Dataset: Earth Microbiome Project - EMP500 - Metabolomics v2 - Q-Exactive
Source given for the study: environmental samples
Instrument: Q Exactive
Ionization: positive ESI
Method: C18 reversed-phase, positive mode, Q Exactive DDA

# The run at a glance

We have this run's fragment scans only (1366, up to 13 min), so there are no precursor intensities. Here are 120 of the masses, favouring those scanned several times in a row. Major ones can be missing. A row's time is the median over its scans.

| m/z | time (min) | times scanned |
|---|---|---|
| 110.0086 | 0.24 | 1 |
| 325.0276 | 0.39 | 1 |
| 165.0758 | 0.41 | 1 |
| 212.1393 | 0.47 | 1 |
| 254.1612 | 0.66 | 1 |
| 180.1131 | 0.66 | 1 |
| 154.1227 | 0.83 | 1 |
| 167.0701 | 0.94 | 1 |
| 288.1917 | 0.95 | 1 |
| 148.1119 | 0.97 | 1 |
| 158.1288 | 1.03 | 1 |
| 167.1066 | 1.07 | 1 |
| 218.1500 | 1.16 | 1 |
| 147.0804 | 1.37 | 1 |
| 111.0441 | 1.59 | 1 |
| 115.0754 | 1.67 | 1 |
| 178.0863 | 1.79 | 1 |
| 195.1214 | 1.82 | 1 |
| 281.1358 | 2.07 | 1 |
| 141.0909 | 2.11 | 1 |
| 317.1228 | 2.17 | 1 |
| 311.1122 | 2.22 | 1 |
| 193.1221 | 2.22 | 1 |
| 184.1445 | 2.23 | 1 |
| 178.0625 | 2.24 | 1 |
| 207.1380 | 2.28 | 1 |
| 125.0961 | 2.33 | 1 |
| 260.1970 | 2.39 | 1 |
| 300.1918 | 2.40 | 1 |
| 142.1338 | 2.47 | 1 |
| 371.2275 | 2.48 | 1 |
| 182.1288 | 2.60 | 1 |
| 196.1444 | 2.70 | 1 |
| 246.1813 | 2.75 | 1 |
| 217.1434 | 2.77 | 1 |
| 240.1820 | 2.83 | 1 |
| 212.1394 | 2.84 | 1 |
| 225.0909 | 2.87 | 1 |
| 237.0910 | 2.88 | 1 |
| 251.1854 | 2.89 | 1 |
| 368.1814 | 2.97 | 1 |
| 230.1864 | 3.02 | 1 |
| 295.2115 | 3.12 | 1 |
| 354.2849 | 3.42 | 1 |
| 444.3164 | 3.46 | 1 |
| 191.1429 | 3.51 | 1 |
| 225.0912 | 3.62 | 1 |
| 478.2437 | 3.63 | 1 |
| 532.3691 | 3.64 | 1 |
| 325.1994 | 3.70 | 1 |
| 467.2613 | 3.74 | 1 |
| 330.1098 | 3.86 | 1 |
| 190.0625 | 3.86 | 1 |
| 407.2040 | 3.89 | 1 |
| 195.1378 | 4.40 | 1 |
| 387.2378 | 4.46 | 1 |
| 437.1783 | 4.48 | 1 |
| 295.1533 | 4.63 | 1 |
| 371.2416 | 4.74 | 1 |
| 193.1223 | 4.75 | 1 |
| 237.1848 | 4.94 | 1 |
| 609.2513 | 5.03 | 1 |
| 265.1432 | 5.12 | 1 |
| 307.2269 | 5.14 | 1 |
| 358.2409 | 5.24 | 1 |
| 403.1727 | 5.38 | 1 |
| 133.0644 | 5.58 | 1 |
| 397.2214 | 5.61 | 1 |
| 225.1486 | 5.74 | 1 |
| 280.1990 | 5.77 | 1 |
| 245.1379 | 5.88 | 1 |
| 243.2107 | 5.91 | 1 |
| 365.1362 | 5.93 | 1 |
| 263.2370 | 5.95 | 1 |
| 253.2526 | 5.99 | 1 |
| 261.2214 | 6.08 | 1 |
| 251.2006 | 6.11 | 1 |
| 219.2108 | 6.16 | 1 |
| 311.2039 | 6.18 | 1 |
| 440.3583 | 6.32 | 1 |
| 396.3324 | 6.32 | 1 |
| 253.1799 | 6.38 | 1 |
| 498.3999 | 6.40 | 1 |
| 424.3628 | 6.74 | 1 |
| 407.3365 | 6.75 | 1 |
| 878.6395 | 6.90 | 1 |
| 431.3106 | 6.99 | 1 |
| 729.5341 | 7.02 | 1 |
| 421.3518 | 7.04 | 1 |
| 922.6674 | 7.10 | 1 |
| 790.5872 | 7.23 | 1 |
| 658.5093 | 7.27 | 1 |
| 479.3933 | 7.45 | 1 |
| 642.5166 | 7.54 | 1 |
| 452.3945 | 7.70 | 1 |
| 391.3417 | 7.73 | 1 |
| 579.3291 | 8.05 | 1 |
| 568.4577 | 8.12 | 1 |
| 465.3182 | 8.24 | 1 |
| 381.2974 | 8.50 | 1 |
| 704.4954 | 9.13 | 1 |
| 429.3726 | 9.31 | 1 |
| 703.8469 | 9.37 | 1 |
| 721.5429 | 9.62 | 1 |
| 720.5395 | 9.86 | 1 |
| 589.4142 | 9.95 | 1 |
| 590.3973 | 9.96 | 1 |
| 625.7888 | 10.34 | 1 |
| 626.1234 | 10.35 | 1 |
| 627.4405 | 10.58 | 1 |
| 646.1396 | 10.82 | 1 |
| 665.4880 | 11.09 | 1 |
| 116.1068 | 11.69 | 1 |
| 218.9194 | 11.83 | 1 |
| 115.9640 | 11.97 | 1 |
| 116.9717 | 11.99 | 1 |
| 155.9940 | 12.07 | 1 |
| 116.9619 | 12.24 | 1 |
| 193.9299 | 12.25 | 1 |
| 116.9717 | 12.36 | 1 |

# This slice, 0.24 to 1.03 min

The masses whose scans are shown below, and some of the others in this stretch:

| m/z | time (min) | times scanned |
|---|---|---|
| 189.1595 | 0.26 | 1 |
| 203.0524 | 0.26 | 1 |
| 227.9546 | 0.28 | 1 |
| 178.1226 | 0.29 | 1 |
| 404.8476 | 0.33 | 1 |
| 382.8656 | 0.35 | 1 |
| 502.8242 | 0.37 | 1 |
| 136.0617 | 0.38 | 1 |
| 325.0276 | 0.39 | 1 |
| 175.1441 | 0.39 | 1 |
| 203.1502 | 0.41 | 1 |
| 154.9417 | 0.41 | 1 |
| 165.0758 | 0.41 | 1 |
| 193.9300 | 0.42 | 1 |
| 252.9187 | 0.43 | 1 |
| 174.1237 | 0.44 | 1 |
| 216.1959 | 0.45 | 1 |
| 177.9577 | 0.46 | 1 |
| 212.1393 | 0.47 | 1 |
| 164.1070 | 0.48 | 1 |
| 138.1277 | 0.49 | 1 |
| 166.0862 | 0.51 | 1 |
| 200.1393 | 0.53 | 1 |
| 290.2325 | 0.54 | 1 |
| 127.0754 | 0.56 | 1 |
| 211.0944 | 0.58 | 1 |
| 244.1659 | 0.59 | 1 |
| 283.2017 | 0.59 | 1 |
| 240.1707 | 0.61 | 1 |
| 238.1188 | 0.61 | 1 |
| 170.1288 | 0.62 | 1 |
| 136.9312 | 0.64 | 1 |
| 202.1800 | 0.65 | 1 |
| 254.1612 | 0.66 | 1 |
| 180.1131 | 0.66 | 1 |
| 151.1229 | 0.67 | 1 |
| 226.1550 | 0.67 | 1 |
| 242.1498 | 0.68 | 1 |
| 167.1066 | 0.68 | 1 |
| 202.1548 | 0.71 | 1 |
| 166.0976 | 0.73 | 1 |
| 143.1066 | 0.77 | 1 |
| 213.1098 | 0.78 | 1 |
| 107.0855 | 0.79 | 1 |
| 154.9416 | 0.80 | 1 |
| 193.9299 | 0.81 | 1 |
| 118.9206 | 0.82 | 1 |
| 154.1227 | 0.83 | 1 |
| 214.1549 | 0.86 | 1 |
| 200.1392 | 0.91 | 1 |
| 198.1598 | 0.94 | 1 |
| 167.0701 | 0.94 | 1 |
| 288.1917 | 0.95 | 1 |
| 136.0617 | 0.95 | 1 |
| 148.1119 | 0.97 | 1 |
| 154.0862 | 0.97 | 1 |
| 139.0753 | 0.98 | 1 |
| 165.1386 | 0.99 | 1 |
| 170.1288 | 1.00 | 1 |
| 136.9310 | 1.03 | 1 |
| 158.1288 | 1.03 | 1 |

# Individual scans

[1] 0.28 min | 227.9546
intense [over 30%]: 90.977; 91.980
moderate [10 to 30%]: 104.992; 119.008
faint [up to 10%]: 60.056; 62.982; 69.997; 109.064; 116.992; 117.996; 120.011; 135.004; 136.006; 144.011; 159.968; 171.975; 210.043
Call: Reads as inorganic or metal-containing ion. A better scan would help confirm this. Estimated probability 0.78.

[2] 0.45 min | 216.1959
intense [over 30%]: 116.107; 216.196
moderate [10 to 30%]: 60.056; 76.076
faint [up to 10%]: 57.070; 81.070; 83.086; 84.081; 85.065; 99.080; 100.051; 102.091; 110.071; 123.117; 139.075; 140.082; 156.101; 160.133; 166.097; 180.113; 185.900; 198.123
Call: Likely formula C12H25NO2 ([M+H]+, ion C12H26NO2+). Estimated probability 0.99.
Chance of each structure for C12H25NO2 [M+H]+: 1-(2-methoxyethyl)-2,2,6,6-tetramethylpiperidin-4-ol, COCCN1C(C)(C)CC(O)CC1(C)C (16%); 1-(2-hydroxypropyl)-2,2,6,6-tetramethylpiperidin-4-ol, CC(O)CN1C(C)(C)CC(O)CC1(C)C (8%); 1-(3-hydroxypropyl)-2,2,6,6-tetramethylpiperidin-4-ol, CC1(C)CC(O)CC(C)(C)N1CCCO (in silico) (3%); none of these (73%)

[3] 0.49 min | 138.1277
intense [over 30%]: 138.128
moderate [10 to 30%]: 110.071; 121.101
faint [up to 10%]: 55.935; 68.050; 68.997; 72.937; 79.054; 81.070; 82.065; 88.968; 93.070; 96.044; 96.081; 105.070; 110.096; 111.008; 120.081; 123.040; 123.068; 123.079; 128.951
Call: Composition C9H16N+; not identified further. Estimated probability 0.94.

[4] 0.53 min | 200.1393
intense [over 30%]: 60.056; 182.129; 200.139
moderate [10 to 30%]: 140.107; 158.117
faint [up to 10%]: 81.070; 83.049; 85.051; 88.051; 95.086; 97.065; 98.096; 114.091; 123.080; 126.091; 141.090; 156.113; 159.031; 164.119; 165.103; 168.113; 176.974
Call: Composition C9H18N3O2+; not identified further. Estimated probability 0.99.

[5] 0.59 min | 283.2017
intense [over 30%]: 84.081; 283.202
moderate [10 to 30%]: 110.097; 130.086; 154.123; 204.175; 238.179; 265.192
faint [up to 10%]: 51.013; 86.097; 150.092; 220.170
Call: Tentative composition C15H27N2O3+. This ion alone may not settle the call. Estimated probability 0.65.

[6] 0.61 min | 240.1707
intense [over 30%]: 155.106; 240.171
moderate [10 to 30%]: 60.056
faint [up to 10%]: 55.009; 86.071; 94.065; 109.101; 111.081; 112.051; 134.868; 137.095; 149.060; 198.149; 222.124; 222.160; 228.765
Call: Likely formula C12H21N3O2 ([M+H]+, ion C12H22N3O2+). Estimated probability 0.72.

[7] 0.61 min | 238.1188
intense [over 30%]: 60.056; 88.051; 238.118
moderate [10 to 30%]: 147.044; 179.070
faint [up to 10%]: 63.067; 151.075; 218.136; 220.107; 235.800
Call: Likely formula C11H15N3O3 ([M+H]+, ion C11H16N3O3+). Estimated probability 0.71.

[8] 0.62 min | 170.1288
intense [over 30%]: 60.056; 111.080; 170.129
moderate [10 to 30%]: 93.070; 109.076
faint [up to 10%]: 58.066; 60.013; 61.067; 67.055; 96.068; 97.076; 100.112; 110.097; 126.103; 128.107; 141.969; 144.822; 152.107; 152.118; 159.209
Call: Composition C8H16N3O+; not identified further. Estimated probability 0.99.

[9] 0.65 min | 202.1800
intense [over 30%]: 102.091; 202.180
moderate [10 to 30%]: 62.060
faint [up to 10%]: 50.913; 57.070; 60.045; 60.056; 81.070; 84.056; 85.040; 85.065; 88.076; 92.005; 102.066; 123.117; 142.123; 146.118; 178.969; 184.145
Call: Neutral formula C11H23NO2 ([M+H]+); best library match 4-Hydroxy-1-(2-hydroxyethyl)-2,2,6,6-tetramethylpiperidine, SMILES CC1(C)CC(O)CC(C)(C)N1CCO. Stereochemistry is not determined.

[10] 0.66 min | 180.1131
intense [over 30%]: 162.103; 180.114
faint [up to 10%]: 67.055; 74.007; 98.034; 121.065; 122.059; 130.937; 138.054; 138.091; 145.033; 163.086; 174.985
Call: Likely formula C9H13N3O ([M+H]+, ion C9H14N3O+). Estimated probability 0.87.

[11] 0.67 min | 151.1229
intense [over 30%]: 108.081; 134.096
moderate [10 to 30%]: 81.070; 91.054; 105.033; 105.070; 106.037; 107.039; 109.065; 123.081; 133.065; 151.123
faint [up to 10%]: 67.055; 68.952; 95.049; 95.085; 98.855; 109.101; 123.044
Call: Likely formula C9H14N2 ([M+H]+, ion C9H15N2+). Estimated probability 0.95.

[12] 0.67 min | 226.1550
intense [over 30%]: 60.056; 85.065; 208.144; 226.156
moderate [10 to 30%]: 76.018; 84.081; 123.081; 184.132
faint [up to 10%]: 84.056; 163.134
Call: Likely formula C11H19N3O2 ([M+H]+, ion C11H20N3O2+). Estimated probability 0.85.
Chance of each structure for C11H19N3O2 [M+H]+: C=CCCC(=O)NC(=N)NC(=O)CC(C)C (50%); none of these (50%)

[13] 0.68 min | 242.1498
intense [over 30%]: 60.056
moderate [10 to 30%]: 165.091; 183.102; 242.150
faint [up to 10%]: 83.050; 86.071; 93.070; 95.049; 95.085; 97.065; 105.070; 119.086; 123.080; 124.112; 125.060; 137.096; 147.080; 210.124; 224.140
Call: Likely formula C11H19N3O3 ([M+H]+, ion C11H20N3O3+). Estimated probability 0.75.

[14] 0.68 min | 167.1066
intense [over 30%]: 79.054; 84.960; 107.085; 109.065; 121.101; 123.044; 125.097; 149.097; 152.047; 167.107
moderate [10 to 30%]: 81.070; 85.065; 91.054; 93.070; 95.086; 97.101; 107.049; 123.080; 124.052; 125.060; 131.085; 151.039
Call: Composition C10H15O2+; not identified further. Estimated probability 1.00.

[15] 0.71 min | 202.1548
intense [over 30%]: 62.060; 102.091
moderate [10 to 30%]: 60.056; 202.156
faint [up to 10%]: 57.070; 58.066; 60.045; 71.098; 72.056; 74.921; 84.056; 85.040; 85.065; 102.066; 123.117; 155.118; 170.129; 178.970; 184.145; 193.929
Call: Likely formula C9H19N3O2 ([M+H]+, ion C9H20N3O2+). Estimated probability 0.87.

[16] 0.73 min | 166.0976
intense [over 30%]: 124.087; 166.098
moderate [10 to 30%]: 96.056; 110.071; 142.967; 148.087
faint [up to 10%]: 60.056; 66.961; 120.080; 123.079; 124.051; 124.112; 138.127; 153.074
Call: Likely formula C8H11N3O ([M+H]+, ion C8H12N3O+). Estimated probability 0.88.
Chance of each structure for C8H11N3O [M+H]+: CC(=O)Nc1cc(C)cc(N)n1 (in silico) (6%); CC(=O)Nc1c(N)cccc1N (in silico) (5%); CC(=O)Nc1nc(N)ccc1C (in silico) (4%); none of these (85%)

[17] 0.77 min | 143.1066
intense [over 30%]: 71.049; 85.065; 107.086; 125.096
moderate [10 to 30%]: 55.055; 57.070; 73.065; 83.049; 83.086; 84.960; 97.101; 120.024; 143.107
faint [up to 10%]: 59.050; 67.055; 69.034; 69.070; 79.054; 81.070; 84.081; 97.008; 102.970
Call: Composition C8H15O2+; not identified further. Estimated probability 1.00.

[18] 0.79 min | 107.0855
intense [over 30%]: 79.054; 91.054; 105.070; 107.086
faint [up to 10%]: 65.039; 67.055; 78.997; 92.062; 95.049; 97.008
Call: Composition C8H11+; not identified further. Estimated probability 1.00.

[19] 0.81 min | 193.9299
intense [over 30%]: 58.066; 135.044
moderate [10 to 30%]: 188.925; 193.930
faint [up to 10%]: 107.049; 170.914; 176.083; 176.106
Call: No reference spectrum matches. Formula: undetermined.

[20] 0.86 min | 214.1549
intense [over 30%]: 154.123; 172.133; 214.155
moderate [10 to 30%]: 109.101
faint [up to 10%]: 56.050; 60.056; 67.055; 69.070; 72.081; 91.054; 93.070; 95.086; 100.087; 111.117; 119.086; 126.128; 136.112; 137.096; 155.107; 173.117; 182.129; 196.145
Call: Composition C10H20N3O2+; not identified further. Estimated probability 0.99.

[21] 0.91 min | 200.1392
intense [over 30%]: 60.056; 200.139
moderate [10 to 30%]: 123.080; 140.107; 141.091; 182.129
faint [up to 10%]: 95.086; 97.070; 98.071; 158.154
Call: Composition C9H18N3O2+; not identified further. Estimated probability 1.00.

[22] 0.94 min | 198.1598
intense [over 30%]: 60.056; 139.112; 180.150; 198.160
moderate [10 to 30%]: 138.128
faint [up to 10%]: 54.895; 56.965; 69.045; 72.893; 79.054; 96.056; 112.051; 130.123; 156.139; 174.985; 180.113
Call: Tentative composition C10H20N3O+. Estimated probability 0.68.

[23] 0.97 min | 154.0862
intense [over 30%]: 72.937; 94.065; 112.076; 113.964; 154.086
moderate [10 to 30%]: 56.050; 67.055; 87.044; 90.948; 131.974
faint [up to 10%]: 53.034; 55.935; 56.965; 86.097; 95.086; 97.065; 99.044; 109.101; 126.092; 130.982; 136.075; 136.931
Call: Composition C8H12NO2+; not identified further. Estimated probability 1.00.

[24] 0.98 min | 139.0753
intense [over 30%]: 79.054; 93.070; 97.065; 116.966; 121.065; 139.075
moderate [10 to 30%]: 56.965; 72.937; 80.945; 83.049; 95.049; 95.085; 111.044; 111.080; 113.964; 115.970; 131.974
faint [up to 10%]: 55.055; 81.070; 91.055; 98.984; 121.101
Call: Composition C8H11O2+; not identified further. Estimated probability 0.98.

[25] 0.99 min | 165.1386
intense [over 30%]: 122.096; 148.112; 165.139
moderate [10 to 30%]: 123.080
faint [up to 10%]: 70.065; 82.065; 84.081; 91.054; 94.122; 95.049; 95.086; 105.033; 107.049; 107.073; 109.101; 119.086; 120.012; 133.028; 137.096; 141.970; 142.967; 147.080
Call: Composition C10H17N2+; not identified further. Estimated probability 0.99.

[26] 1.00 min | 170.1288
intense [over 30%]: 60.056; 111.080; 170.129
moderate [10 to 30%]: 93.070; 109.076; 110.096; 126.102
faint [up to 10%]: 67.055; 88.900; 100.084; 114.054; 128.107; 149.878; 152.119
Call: Composition C8H16N3O+; not identified further. Estimated probability 0.99.

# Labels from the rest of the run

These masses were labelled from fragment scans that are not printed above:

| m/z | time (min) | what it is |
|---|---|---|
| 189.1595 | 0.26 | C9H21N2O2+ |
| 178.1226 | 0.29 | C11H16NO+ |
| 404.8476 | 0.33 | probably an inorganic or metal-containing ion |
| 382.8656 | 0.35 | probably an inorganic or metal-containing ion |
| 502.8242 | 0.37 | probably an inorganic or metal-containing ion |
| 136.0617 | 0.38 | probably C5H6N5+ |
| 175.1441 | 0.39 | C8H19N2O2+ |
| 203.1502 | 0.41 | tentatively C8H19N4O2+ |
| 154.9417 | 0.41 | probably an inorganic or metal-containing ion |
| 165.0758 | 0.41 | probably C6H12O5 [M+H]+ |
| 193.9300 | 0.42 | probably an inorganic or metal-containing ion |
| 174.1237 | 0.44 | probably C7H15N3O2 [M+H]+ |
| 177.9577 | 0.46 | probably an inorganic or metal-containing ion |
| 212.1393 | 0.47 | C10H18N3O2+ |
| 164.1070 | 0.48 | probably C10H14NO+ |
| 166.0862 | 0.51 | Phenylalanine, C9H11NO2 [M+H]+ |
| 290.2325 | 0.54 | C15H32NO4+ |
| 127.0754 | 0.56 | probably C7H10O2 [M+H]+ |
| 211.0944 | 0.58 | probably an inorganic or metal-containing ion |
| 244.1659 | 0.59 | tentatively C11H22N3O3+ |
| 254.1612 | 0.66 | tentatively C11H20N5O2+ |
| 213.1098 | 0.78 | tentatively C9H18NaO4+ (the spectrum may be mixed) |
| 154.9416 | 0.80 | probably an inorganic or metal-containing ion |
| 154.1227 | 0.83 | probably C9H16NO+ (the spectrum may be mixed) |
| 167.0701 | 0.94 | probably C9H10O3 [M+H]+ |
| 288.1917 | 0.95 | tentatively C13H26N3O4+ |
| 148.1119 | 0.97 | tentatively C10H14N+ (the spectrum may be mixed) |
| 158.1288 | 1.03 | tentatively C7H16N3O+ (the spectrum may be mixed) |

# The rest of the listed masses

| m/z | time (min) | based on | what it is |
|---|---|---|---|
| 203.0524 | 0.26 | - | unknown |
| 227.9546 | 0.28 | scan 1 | probably an inorganic or metal-containing ion |
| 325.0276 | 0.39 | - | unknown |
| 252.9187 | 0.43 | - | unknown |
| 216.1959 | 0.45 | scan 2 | probably C12H25NO2 [M+H]+ |
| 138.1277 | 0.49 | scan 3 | C9H16N+ |
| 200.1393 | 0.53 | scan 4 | C9H18N3O2+ |
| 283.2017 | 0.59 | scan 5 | tentatively C15H27N2O3+ |
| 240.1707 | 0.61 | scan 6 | probably C12H21N3O2 [M+H]+ |
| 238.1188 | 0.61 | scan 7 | probably C11H15N3O3 [M+H]+ |
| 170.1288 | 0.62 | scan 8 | C8H16N3O+ |
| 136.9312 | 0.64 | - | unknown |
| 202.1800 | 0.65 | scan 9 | putatively 4-Hydroxy-1-(2-hydroxyethyl)-2,2,6,6-tetramethylpiperidine, C11H23NO2 [M+H]+, usually a lab contaminant |
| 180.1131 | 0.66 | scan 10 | probably C9H13N3O [M+H]+ |
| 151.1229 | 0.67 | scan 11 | probably C9H14N2 [M+H]+ |
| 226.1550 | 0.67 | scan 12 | probably C11H19N3O2 [M+H]+ |
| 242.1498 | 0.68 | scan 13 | probably C11H19N3O3 [M+H]+ |
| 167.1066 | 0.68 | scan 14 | C10H15O2+ |
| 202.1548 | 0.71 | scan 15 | probably C9H19N3O2 [M+H]+ |
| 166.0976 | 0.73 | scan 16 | probably C8H11N3O [M+H]+ |
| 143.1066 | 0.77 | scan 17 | C8H15O2+ |
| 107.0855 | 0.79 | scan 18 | C8H11+ |
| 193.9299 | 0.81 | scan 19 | unknown |
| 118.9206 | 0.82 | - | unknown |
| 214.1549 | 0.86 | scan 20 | C10H20N3O2+ |
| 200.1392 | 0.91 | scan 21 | C9H18N3O2+ |
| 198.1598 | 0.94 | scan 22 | tentatively C10H20N3O+ |
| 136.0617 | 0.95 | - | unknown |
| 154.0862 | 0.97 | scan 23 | C8H12NO2+ |
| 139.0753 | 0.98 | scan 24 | C8H11O2+ |
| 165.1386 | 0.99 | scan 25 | C10H17N2+ |
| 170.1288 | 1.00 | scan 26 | C8H16N3O+ |
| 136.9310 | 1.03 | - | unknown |